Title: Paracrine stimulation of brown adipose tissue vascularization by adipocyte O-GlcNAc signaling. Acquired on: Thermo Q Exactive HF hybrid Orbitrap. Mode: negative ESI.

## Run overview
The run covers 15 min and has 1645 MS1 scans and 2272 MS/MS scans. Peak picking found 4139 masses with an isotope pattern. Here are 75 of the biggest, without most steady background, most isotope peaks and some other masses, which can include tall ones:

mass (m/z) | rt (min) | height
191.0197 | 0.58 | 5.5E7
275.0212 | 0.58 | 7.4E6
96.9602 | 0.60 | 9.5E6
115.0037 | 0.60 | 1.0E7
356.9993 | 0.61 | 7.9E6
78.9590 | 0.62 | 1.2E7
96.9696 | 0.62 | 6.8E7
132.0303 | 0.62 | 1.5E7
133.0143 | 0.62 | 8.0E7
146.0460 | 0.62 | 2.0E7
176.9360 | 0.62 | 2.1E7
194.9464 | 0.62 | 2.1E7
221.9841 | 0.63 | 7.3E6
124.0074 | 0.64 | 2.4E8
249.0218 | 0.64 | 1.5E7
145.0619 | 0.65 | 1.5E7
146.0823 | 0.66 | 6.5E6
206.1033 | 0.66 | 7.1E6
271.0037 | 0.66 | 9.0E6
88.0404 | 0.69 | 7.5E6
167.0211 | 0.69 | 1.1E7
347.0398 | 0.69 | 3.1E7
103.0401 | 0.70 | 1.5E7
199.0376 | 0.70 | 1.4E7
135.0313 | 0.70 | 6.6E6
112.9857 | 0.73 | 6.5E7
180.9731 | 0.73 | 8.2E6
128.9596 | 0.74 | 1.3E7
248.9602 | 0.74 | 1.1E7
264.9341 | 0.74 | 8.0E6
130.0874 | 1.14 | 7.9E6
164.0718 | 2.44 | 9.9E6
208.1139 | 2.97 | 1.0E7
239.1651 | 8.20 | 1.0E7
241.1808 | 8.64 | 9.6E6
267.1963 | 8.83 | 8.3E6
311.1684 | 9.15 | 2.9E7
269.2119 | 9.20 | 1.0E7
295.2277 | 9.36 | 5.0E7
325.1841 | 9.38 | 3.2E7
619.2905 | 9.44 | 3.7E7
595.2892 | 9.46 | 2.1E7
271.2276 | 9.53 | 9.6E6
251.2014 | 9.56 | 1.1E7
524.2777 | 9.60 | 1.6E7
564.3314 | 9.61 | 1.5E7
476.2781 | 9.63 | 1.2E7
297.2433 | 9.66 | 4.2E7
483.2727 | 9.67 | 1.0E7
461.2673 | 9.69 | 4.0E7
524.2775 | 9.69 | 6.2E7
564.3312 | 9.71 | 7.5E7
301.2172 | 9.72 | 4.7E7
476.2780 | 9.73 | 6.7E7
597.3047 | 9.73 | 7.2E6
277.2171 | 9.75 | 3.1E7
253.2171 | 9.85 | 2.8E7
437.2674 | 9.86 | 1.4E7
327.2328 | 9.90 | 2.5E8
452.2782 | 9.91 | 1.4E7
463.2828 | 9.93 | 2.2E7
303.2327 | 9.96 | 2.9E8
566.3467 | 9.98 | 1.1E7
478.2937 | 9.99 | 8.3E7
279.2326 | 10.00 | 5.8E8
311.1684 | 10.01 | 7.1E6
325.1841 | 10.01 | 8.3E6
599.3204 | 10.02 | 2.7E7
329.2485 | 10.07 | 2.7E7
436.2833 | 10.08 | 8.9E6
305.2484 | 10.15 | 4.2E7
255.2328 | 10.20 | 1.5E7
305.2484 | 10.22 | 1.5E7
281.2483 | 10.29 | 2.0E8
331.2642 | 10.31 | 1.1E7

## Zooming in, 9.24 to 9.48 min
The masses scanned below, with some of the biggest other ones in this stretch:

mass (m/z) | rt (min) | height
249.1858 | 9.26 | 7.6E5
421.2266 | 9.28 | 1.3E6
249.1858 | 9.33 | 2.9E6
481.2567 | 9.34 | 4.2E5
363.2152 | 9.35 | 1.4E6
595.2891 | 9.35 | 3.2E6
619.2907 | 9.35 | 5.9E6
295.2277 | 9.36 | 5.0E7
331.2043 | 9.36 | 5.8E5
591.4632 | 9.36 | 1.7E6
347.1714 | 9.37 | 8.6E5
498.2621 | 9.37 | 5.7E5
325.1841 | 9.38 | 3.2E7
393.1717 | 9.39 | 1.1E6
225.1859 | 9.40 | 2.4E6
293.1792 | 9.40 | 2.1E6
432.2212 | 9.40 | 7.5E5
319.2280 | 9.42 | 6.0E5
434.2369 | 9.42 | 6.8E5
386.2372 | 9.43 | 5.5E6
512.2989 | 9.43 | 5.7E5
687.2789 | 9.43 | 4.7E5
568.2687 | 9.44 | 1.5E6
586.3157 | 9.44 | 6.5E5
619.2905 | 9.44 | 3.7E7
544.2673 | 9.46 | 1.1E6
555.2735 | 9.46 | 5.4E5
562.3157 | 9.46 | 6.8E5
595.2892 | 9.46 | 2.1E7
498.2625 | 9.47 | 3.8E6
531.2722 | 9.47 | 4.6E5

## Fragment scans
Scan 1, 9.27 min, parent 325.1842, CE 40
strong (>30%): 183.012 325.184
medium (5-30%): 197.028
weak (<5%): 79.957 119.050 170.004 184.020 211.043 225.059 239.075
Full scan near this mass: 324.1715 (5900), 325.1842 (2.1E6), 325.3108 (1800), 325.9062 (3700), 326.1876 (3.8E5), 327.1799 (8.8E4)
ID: The ion is C18H29O3S-. Estimated probability 1.00. Likely class: Benzene and substituted derivatives.
Peaks: 325.184 C18H29O3S- precursor | 197.028 C9H9O3S- | 183.012 C8H7O3S-

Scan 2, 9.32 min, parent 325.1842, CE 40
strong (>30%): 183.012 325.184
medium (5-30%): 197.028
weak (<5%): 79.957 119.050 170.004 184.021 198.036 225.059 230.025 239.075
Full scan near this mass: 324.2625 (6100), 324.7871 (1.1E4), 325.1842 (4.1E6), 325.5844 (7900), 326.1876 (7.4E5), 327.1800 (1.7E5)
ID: The ion is C18H29O3S-. Estimated probability 1.00.
Peaks: 325.184 C18H29O3S- precursor | 197.028 C9H9O3S- | 183.012 C8H7O3S-

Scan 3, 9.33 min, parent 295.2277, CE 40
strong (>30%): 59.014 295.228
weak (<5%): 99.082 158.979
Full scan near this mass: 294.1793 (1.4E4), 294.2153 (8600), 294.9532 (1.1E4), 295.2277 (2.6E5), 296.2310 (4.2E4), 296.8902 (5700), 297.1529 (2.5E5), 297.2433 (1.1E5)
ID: The ion is C18H31O3-. Estimated probability 0.95.
Chance of each structure for C18H32O3 [M-H]-: 12% CC(=O)OCCC1C(C)(O)CCC2C(C)(C)CCCC21C | 88% other
Peaks: 295.228 C18H31O3- precursor | 59.014 C2H3O2-

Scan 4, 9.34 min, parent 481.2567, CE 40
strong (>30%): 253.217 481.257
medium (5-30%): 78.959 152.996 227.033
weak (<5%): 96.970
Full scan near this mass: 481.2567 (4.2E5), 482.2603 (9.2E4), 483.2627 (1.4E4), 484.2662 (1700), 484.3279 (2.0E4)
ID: Lipid: LPG 16:1 (C22H43O9P, [M-H]-).
Peaks: 481.257 C22H42O9P- precursor | 253.217 C16H29O2- | 227.033 C6H12O7P- | 152.996 C3H6O5P- | 78.959 O3P-

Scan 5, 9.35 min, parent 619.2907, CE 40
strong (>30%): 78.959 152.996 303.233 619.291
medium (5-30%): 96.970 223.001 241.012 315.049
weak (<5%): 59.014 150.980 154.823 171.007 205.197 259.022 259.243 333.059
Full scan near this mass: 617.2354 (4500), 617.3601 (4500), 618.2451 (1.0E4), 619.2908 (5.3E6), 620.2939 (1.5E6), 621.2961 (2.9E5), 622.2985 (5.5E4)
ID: Lipid: LPI 20:4 (C29H49O12P, [M-H]-).
Peaks: 619.291 C29H48O12P- precursor | 315.049 C9H16O10P- | 303.233 C20H31O2- | 241.012 C6H10O8P- | 223.001 C6H8O7P- | 152.996 C3H6O5P- | 96.970 H2O4P- | 78.959 O3P- | 59.014 C2H3O2-

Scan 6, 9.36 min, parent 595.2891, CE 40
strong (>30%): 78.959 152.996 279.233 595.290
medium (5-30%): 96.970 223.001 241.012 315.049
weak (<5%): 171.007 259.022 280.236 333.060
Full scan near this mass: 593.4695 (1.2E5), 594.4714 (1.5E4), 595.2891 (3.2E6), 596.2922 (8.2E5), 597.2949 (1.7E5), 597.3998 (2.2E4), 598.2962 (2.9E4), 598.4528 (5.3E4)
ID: lysophosphatidylinositol; LPI 18:2; C27H49O12P; [M-H]-. The chain is known only by its carbons and double bonds.
Peaks: 595.290 C27H48O12P- precursor | 315.049 C9H16O10P- | 279.233 C18H31O2- | 241.012 C6H10O8P- | 223.001 C6H8O7P- | 152.996 C3H6O5P- | 96.970 H2O4P- | 78.959 O3P-

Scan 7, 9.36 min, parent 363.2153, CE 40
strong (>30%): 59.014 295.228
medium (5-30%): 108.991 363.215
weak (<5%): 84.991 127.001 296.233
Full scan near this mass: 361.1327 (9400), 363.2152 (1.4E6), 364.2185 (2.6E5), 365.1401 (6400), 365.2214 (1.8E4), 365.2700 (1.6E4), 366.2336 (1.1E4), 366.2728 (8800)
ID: Comes out with scan 3, and together they fit one molecule, C18H32O3, as [M-H]- there and [M-H+HCOONa]- here. That would make the ion C19H32NaO5-.
Peaks: 363.215 C19H32NaO5- precursor | 295.228 C18H31O3- (loss of CHNaO2) | 127.001 C3H4NaO4- | 108.991 C3H2NaO3- | 59.014 C2H3O2-

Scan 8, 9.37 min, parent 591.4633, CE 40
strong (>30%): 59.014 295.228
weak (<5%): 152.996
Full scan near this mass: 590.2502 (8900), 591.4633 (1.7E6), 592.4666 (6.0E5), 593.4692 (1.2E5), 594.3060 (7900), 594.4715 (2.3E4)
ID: Appears at about the same time as scan 3, and together they fit one molecule, C18H32O3, as [M-H]- there and [2M-H]- here. That would make the ion C36H63O6-.
Peaks: 295.228 C18H31O3- | 59.014 C2H3O2-

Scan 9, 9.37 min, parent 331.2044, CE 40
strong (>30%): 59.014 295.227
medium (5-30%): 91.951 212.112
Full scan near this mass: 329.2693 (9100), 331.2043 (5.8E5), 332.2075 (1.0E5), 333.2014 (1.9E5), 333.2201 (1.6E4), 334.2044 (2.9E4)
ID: Elutes with scan 3, and the two masses fit one molecule, C18H32O3, as [M-H]- there and [M+Cl]- here. That would make the ion C18H32ClO3-.
Peaks: 295.227 C18H31O3- (loss of HCl) | 59.014 C2H3O2-

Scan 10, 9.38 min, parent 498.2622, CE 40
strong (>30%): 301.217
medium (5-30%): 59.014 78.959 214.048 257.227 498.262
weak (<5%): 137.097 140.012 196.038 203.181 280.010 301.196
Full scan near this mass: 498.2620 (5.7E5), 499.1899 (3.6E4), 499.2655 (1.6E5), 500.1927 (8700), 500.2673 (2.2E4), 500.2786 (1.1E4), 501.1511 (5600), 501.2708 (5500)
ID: Level 3: LPE 20:5 | C25H42NO7P | [M-H]-.
Peaks: 498.262 C25H41NO7P- precursor | 301.217 C20H29O2- | 257.227 C19H29- | 214.048 C5H13NO6P- | 196.038 C5H11NO5P- | 140.012 C2H7NO4P- | 78.959 O3P- | 59.014 C2H3O2-

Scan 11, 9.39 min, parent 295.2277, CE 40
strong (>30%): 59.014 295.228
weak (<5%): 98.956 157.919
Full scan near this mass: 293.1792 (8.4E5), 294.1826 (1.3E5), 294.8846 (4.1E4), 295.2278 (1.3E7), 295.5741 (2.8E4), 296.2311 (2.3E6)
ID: C18H31O3-; most likely C18H32O3 as [M-H]-. No structure assigned. Estimated probability 0.99.
Peaks: 295.228 C18H31O3- precursor | 59.014 C2H3O2-

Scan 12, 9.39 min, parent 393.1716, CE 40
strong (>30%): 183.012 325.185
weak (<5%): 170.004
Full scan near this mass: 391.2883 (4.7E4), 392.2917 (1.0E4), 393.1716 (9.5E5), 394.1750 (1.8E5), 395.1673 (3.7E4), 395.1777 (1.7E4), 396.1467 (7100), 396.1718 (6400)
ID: C19H30NaO5S-; most likely C18H30O3S as [M-H+HCOONa]-. No structure assigned. Another ion of the same compound would help confirm this. Estimated probability 0.93.
Peaks: 325.185 C18H29O3S- (loss of CHNaO2) | 183.012 C8H7O3S-

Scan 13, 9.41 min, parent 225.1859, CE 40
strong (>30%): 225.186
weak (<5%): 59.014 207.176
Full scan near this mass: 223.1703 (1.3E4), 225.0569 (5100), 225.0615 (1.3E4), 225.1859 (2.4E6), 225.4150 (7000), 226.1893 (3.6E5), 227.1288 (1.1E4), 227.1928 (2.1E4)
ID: C14H25O2-; most likely C14H26O2 as [M-H]-. No structure assigned. Estimated probability 0.93.
Peaks: 225.186 C14H25O2- precursor | 207.176 C14H23O- (loss of H2O) | 59.014 C2H3O2-

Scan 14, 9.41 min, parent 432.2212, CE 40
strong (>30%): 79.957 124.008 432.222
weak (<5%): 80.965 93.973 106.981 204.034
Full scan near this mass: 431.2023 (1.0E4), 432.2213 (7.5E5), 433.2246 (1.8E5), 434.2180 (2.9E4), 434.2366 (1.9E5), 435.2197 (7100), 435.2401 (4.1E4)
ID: Level 4: C24H35NO4S | [M-H]-.
Peaks: 432.222 C24H34NO4S- precursor | 124.008 C2H6NO3S- | 106.981 C2H3O3S- | 80.965 HO3S-

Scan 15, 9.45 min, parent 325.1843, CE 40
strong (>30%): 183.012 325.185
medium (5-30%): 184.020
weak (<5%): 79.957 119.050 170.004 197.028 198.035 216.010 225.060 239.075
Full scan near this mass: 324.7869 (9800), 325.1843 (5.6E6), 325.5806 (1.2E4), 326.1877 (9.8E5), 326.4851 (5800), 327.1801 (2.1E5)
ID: Comes out with scan 12, and together they fit one molecule, C18H30O3S, as [M-H+HCOONa]- there and [M-H]- here. The ion is then C18H29O3S-.
Peaks: 325.185 C18H29O3S- precursor | 184.020 C8H8O3S-• | 183.012 C8H7O3S-

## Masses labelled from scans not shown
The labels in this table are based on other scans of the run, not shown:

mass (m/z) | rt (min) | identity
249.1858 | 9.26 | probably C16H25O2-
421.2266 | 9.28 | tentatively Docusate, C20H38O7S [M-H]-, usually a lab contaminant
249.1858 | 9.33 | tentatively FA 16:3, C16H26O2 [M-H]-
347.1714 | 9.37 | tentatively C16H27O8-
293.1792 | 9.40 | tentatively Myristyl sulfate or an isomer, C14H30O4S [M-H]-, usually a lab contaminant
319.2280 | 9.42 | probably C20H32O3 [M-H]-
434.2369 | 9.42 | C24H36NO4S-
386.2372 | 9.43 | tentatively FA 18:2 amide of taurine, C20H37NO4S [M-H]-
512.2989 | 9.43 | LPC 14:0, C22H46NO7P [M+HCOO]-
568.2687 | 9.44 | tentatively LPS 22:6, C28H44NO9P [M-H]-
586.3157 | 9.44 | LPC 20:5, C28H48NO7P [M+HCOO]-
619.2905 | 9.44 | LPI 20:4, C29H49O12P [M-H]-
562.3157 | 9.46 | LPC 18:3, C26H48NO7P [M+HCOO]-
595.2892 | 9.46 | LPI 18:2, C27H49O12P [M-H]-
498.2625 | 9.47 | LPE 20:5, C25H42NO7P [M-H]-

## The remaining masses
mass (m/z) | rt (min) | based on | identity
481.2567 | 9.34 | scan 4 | LPG 16:1, C22H43O9P [M-H]-
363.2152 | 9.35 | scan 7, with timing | probably [M-H+HCOONa]- of the molecule that gives 295.2277 (C18H32O3)
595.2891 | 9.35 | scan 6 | LPI 18:2, C27H49O12P [M-H]-
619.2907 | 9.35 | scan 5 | LPI 20:4, C29H49O12P [M-H]-
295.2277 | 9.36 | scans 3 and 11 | probably C18H32O3 [M-H]-
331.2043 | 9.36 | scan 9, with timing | probably [M+Cl]- of the molecule that gives 295.2277 (C18H32O3)
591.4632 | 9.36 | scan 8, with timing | probably [2M-H]- of the molecule that gives 295.2277 (C18H32O3)
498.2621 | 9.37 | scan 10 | LPE 20:5, C25H42NO7P [M-H]-
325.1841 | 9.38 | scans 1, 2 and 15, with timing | probably [M-H]- of the molecule that gives 393.1717 (C18H30O3S)
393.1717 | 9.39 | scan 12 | probably C18H30O3S [M-H+HCOONa]-
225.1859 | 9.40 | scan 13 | probably C14H26O2 [M-H]-
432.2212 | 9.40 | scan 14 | probably C24H35NO4S [M-H]-
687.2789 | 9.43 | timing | probably [M-H+HCOONa]- of the molecule that gives 619.2905 (LPI 20:4)
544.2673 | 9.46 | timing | probably [M+HCOO]- of the molecule that gives 498.2625 (LPE 20:5)
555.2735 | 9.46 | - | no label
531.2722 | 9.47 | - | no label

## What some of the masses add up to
- At 9.36 min, 4 masses probably come from one molecule, C18H32O3: 295.2277 [M-H]-, 331.2043 [M+Cl]-, 363.2152 [M-H+HCOONa]- and 591.4632 [2M-H]-.
- At 9.39 min, 2 masses probably come from one molecule, C18H30O3S: 393.1717 [M-H+HCOONa]- and 325.1841 [M-H]-.
- At 9.44 min, 2 masses probably come from one molecule, LPI 20:4 (C29H49O12P): 619.2905 [M-H]- and 687.2789 [M-H+HCOONa]-.
- At 9.47 min, 2 masses probably come from one molecule, LPE 20:5 (C25H42NO7P): 498.2625 [M-H]- and 544.2673 [M+HCOO]-.